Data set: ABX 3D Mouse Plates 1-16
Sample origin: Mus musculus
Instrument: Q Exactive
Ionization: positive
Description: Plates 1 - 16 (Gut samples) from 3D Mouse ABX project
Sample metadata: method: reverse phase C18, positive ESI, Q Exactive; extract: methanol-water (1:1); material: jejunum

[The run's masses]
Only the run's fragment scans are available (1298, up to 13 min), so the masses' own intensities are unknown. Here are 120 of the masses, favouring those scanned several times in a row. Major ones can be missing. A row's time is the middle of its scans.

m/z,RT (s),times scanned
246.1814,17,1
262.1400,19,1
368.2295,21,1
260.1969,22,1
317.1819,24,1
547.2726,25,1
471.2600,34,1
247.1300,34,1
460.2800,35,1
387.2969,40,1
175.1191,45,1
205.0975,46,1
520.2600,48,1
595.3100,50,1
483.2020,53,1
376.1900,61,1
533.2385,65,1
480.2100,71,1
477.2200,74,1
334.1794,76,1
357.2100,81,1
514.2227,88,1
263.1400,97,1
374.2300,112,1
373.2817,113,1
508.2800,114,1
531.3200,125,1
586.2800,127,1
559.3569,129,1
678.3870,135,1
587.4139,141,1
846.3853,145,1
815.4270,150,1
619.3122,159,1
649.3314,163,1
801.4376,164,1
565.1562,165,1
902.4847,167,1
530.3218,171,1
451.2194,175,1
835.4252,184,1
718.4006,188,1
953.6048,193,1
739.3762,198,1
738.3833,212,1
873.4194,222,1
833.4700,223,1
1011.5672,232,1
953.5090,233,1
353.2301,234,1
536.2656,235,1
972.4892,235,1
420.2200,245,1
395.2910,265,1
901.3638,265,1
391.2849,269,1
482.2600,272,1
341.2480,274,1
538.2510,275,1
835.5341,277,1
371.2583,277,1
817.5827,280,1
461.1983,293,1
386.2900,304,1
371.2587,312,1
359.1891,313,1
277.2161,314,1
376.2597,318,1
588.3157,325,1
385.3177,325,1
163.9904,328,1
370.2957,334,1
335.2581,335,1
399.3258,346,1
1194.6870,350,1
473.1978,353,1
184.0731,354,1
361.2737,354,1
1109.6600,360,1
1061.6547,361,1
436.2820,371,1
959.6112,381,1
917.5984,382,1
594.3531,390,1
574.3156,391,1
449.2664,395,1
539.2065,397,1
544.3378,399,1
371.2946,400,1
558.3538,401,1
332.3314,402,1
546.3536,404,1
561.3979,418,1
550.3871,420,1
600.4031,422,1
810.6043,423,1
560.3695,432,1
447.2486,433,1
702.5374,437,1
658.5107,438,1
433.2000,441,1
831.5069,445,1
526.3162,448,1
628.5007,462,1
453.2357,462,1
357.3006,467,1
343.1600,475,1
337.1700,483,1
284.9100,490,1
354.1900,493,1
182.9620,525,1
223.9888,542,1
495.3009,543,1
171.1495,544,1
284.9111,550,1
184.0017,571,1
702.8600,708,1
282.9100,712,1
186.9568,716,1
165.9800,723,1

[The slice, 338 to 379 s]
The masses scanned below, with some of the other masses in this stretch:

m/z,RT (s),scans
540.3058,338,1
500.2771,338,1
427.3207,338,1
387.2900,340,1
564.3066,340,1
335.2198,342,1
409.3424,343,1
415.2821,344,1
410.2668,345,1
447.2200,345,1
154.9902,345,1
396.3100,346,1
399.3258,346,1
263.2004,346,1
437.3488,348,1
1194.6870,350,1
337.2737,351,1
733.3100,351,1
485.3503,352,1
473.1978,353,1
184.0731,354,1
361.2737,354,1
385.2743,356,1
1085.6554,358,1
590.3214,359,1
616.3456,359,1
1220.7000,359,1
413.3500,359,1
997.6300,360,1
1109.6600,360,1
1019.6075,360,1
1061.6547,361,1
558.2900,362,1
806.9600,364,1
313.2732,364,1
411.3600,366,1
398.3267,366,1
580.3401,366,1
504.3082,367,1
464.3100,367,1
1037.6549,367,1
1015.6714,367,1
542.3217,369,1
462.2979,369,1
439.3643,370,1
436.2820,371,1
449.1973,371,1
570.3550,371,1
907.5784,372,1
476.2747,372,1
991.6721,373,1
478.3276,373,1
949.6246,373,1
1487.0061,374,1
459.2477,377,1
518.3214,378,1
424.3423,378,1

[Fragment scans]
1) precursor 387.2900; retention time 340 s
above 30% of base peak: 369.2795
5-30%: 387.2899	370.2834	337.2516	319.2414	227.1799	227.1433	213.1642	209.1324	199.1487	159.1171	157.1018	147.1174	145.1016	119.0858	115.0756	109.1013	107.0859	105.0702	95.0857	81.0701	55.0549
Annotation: Composition C25H39O3+; not identified further. Class: Steroids and steroid derivatives.
Assigned peaks:
55.0549 = C4H7+
81.0701 = C6H9+
95.0857 = C7H11+
105.0702 = C8H9+
107.0859 = C8H11+
109.1013 = C8H13+
115.0756 = C6H11O2+
119.0858 = C9H11+
145.1016 = C11H13+
147.1174 = C11H15+
157.1018 = C12H13+
159.1171 = C12H15+
199.1487 = C15H19+
209.1324 = C16H17+
213.1642 = C16H21+
227.1433 = C16H19O+
227.1799 = C17H23+
319.2414 = C24H31+
369.2795 = C25H37O2+ loss of H2O
387.2899 = precursor

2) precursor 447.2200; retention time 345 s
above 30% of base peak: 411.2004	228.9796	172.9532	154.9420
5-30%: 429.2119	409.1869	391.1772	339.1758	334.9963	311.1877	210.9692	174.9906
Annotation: Tentative composition C26H28FN4O2+. A better scan would help confirm this.

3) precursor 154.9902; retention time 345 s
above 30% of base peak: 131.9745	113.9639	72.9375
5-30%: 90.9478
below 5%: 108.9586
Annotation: Likely inorganic or metal-containing ion.

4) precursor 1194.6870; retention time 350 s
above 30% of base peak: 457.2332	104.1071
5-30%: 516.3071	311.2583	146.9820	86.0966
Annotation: Low-mass fragments fit 104.1071 C5H14NO+, 86.0966 C5H12N+. Commonly read as 104.1071 (choline), 86.0966 (leucine or isoleucine immonium), though other structures fit.

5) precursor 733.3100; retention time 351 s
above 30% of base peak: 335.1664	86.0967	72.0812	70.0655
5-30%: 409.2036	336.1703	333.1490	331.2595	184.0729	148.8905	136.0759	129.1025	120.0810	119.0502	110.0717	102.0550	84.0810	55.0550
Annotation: Losses from the precursor: C12H20O10 to 409.2036. Low-mass fragments fit 136.0759 C8H10NO+, 120.0810 C8H10N+, 110.0717 C5H8N3+, 102.0550 C4H8NO2+, 86.0967 C5H12N+, 84.0810 C5H10N+, 72.0812 C4H10N+, 70.0655 C4H8N+, 55.0550 C4H7+. Commonly read as 136.0759 (tyrosine immonium), 70.0655 (proline immonium), though other structures fit.

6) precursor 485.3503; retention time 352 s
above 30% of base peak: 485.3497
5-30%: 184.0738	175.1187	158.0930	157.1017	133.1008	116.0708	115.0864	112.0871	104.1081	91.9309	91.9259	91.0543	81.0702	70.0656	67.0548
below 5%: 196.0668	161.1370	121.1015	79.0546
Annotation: A weak lead: FA 22:6 amide of arginine, C28H44N4O3, [M+H]+.
Assigned peaks:
67.0548 = C5H7+
70.0656 = C4H8N+
79.0546 = C6H7+
81.0702 = C6H9+
91.0543 = C7H7+
104.1081 = C5H14NO+
112.0871 = C5H10N3+
115.0864 = C5H11N2O+
116.0708 = C5H10NO2+
121.1015 = C9H13+
133.1008 = C10H13+
157.1017 = C12H13+
158.0930 = C6H12N3O2+
175.1187 = C6H15N4O2+
485.3497 = precursor

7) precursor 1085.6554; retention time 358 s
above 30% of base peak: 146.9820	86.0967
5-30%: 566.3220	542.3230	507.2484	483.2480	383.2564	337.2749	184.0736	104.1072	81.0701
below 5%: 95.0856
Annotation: A weak lead: LPC 19:3, C27H50NO7P, [2M+Na]+. This ion alone may not settle the call.
Assigned peaks:
81.0701 = C6H9+
86.0967 = C5H12N+
95.0856 = C7H11+
104.1072 = C5H14NO+
146.9820 = C2H5NaO4P+

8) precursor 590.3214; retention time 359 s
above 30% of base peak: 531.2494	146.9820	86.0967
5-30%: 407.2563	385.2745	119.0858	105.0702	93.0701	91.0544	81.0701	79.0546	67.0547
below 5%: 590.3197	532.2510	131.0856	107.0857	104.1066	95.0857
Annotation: A weak lead: LPC 22:6, C30H50NO7P, [M+Na]+.
Assigned peaks:
67.0547 = C5H7+
79.0546 = C6H7+
81.0701 = C6H9+
86.0967 = C5H12N+
91.0544 = C7H7+
93.0701 = C7H9+
95.0857 = C7H11+
104.1066 = C5H14NO+
105.0702 = C8H9+
107.0857 = C8H11+
119.0858 = C9H11+
131.0856 = C10H11+
146.9820 = C2H5NaO4P+
385.2745 = C25H37O3+
531.2494 = C27H41NaO7P+ loss of C3H9N
590.3197 = precursor

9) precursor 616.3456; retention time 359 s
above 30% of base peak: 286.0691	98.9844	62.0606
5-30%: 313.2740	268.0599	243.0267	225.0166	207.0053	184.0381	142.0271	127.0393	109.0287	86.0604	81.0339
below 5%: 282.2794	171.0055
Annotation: Tentative composition C27H55NO12P+.
Assigned peaks:
62.0606 = C2H8NO+
81.0339 = C5H5O+
86.0604 = C4H8NO+
98.9844 = H4O4P+
109.0287 = C6H5O2+
127.0393 = C6H7O3+
142.0271 = C2H9NO4P+
171.0055 = C3H8O6P+
184.0381 = C4H11NO5P+
207.0053 = C6H8O6P+
225.0166 = C6H10O7P+
243.0267 = C6H12O8P+
282.2794 = C18H36NO+
286.0691 = C8H17NO8P+
313.2740 = C19H37O3+

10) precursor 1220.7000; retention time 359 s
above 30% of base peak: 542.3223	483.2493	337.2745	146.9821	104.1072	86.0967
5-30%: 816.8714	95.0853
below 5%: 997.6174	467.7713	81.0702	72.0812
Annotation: Low-mass fragments fit 104.1072 C5H14NO+, 95.0853 C7H11+, 86.0967 C5H12N+. Commonly read as 104.1072 (choline), 86.0967 (leucine or isoleucine immonium), though other structures fit.

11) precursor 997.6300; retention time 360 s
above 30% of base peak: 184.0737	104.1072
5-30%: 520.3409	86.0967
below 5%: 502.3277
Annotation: Low-mass fragments fit 104.1072 C5H14NO+, 86.0967 C5H12N+. Commonly read as 104.1072 (choline), though other structures fit.

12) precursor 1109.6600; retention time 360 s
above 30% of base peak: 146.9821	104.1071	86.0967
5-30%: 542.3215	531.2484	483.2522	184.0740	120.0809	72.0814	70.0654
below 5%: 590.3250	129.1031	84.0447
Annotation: Tentative composition C56H100N2NaO14P2+.
Assigned peaks:
70.0654 = C4H8N+
72.0814 = C4H10N+
84.0447 = C4H6NO+
86.0967 = C5H12N+
104.1071 = C5H14NO+
120.0809 = C8H10N+
146.9821 = C2H5NaO4P+

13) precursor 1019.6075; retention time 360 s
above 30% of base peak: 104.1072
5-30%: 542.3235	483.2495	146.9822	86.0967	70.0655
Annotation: Low-mass fragments fit 104.1072 C5H14NO+, 86.0967 C5H12N+, 70.0655 C4H8N+. Commonly read as 104.1072 (choline), though other structures fit.

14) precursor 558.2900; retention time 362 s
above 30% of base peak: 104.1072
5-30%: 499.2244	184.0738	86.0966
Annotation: Low-mass fragments fit 104.1072 C5H14NO+, 86.0966 C5H12N+. Commonly read as 104.1072 (choline), though other structures fit.

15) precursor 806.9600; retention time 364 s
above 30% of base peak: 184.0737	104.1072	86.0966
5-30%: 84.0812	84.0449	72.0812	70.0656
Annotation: Low-mass fragments fit 104.1072 C5H14NO+, 86.0966 C5H12N+, 84.0812 C5H10N+, 84.0449 C4H6NO+, 72.0812 C4H10N+, 70.0656 C4H8N+. Commonly read as 104.1072 (choline), though other structures fit.

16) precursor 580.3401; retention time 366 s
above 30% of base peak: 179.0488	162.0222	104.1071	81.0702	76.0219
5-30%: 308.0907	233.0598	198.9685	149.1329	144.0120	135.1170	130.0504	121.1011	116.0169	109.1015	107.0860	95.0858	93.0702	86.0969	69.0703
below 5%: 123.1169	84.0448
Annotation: [M+H]+ of C30H49N3O6S; a weak lead is CC(C)=CCCC(C)=CCCC(C)=CCCC(C)=CCSCC(NC(=O)CCC(N)C(=O)O)C(=O)NCC(=O)O or something close to it.
Assigned peaks:
69.0703 = C5H9+
76.0219 = C2H6NS+
81.0702 = C6H9+
84.0448 = C4H6NO+
86.0969 = C5H12N+
93.0702 = C7H9+
95.0858 = C7H11+
104.1071 = C5H14NO+
107.0860 = C8H11+
109.1015 = C8H13+
116.0169 = C4H6NOS+
121.1011 = C9H13+
123.1169 = C9H15+
130.0504 = C5H8NO3+
135.1170 = C10H15+
144.0120 = C5H6NO2S+
149.1329 = C11H17+
162.0222 = C5H8NO3S+
308.0907 = C10H18N3O6S+

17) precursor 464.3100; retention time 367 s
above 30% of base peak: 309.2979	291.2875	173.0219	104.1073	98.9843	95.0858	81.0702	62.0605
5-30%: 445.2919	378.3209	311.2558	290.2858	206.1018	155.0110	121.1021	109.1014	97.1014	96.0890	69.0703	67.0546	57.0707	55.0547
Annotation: Low-mass fragments fit 109.1014 C8H13+, 104.1073 C5H14NO+, 97.1014 C7H13+, 95.0858 C7H11+, 81.0702 C6H9+, 69.0703 C5H9+, 67.0546 C5H7+, 62.0605 C2H8NO+, 55.0547 C4H7+. Commonly read as 104.1073 (choline), though other structures fit.

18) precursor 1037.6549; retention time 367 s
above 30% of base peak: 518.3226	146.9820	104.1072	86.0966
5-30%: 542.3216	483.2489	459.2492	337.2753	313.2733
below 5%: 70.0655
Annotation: A weak lead: LPC 17:1 or its isomer PC O-17:1, C25H50NO7P, [2M+Na]+. This ion alone may not settle the call.
Assigned peaks:
70.0655 = C4H8N+
86.0966 = C5H12N+
104.1072 = C5H14NO+
146.9820 = C2H5NaO4P+
313.2733 = C19H37O3+
518.3226 = C24H50NNaO7P+

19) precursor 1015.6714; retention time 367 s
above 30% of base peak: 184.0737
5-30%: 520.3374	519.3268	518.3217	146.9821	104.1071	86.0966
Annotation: Appears at about the same time as scan 18, and together they fit one molecule, C25H50NO7P, as [2M+Na]+ there and [2M+H]+ here. A weak lead: LPC 17:1 or its isomer PC O-17:1, C25H50NO7P, [2M+H]+. This ion alone may not settle the call.
Assigned peaks:
86.0966 = C5H12N+
104.1071 = C5H14NO+
184.0737 = C5H15NO4P+

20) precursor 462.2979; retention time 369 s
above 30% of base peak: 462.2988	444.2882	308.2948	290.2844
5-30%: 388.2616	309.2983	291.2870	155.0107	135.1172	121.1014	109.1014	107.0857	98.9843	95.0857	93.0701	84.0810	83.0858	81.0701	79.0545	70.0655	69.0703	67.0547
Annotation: Likely the lipid LPE O-18:3 (C23H44NO6P, [M+H]+).
Assigned peaks:
67.0547 = C5H7+
69.0703 = C5H9+
70.0655 = C4H8N+
79.0545 = C6H7+
81.0701 = C6H9+
83.0858 = C6H11+
84.0810 = C5H10N+
93.0701 = C7H9+
95.0857 = C7H11+
98.9843 = H4O4P+
107.0857 = C8H11+
109.1014 = C8H13+
121.1014 = C9H13+
135.1172 = C10H15+
155.0107 = C3H8O5P+
290.2844 = C20H36N+
308.2948 = C20H38NO+
388.2616 = C20H39NO4P+ loss of C3H6O2
444.2882 = C23H43NO5P+ loss of H2O
462.2988 = precursor

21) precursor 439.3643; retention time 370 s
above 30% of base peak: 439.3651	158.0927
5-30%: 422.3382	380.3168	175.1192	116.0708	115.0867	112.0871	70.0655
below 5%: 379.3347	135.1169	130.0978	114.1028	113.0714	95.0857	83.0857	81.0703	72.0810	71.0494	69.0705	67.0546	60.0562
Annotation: A weak lead: FA 18:1 amide of arginine, C24H46N4O3, [M+H]+.
Assigned peaks:
67.0546 = C5H7+
69.0705 = C5H9+
70.0655 = C4H8N+
71.0494 = C4H7O+
72.0810 = C4H10N+
81.0703 = C6H9+
83.0857 = C6H11+
95.0857 = C7H11+
112.0871 = C5H10N3+
113.0714 = C5H9N2O+
114.1028 = C5H12N3+
115.0867 = C5H11N2O+
116.0708 = C5H10NO2+
130.0978 = C5H12N3O+
135.1169 = C10H15+
158.0927 = C6H12N3O2+
175.1192 = C6H15N4O2+
380.3168 = C23H42NO3+ loss of CH5N3
422.3382 = C24H44N3O3+ loss of NH3
439.3651 = precursor

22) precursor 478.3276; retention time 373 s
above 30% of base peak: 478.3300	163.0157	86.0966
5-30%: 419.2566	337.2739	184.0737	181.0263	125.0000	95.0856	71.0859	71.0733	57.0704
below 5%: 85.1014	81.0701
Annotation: Likely the lipid LPC 16:0 (C24H50NO7P, [M+H-H2O]+).
Assigned peaks:
57.0704 = C4H9+
71.0859 = C5H11+
81.0701 = C6H9+
85.1014 = C6H13+
86.0966 = C5H12N+
95.0856 = C7H11+
125.0000 = C2H6O4P+
163.0157 = C5H8O4P+
181.0263 = C5H10O5P+
184.0737 = C5H15NO4P+
337.2739 = C21H37O3+
419.2566 = C21H40O6P+ loss of C3H9N
478.3300 = precursor

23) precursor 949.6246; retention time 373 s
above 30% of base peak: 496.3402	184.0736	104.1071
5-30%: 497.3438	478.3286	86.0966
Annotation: Low-mass fragments fit 104.1071 C5H14NO+, 86.0966 C5H12N+. Commonly read as 104.1071 (choline), though other structures fit.

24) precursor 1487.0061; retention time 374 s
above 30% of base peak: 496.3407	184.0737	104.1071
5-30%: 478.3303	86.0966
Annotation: Low-mass fragments fit 104.1071 C5H14NO+, 86.0966 C5H12N+. Commonly read as 104.1071 (choline), though other structures fit.

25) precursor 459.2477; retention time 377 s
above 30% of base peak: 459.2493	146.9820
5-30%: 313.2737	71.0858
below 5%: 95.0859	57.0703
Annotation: Tentative composition C21H41NaO7P+. Class: Glycerophospholipids.
Assigned peaks:
57.0703 = C4H9+
71.0858 = C5H11+
95.0859 = C7H11+
146.9820 = C2H5NaO4P+
313.2737 = C19H37O3+
459.2493 = precursor
Possible structures for C21H41O7P [M+Na]+ (probability):
CCCCCCCCCCCCCCCC(=O)OCC(O)COP1(=O)OCCO1 (in silico) 0.12
something else 0.88

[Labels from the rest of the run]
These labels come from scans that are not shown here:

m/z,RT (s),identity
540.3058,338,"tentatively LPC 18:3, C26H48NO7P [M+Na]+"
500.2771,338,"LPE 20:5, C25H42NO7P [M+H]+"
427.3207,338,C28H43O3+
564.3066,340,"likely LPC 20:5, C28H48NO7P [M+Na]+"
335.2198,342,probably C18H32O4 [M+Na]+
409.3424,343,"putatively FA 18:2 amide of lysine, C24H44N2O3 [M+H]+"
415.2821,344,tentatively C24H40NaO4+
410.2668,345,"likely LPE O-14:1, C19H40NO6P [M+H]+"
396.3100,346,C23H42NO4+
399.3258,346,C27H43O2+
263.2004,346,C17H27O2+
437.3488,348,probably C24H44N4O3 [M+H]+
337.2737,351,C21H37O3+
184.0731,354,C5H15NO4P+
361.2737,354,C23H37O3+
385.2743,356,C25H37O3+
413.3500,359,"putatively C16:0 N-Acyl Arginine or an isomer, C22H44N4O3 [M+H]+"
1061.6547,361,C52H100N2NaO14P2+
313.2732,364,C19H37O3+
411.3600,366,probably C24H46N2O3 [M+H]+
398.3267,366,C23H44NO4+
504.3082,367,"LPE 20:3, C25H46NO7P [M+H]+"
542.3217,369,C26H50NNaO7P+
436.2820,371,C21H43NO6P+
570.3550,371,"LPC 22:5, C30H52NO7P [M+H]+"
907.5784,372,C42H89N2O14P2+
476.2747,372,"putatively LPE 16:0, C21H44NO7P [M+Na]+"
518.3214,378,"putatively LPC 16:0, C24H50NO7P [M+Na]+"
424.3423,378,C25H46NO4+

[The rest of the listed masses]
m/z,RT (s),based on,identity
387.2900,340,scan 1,C25H39O3+
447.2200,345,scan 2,tentatively C26H28FN4O2+
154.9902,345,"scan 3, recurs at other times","probably an inorganic or metal-containing ion (perhaps background, or a peak's tail)"
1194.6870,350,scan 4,unassigned
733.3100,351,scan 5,unassigned
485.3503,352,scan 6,"tentatively FA 22:6 amide of arginine, C28H44N4O3 [M+H]+"
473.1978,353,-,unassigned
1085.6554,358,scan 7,"tentatively LPC 19:3, C27H50NO7P [2M+Na]+"
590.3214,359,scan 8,"tentatively LPC 22:6, C30H50NO7P [M+Na]+"
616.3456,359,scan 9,tentatively C27H55NO12P+
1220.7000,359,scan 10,unassigned
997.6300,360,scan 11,unassigned
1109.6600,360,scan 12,tentatively C56H100N2NaO14P2+
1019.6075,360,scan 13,unassigned
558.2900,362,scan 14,unassigned
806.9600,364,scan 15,unassigned
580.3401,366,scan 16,"tentatively CC(C)=CCCC(C)=CCCC(C)=CCCC(C)=CCSCC(NC(=O)CCC(N)C(=O)O)C(=O)NCC(=O)O or an isomer, C30H49N3O6S [M+H]+"
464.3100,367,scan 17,unassigned
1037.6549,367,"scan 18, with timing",probably [2M+Na]+ of the molecule that gives 1015.6714 (tentatively LPC 17:1 or its isomer PC O-17:1)
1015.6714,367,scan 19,"tentatively LPC 17:1 or its isomer PC O-17:1, C25H50NO7P [2M+H]+"
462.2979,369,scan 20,"likely LPE O-18:3, C23H44NO6P [M+H]+"
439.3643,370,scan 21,"tentatively FA 18:1 amide of arginine, C24H46N4O3 [M+H]+"
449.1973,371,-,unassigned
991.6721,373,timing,probably [2M+H]+ of the molecule that gives 518.3214 (putatively LPC 16:0)
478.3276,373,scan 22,"likely LPC 16:0, C24H50NO7P [M+H-H2O]+"
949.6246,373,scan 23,unassigned
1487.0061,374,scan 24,unassigned
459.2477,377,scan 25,tentatively C21H41NaO7P+

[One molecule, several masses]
- At 367 s, 2 masses probably come from one molecule, tentatively LPC 17:1 or its isomer PC O-17:1 (C25H50NO7P): 1015.6714 [2M+H]+ and 1037.6549 [2M+Na]+.
- At 378 s, 2 masses probably come from one molecule, putatively LPC 16:0 (C24H50NO7P): 518.3214 [M+Na]+ and 991.6721 [2M+H]+.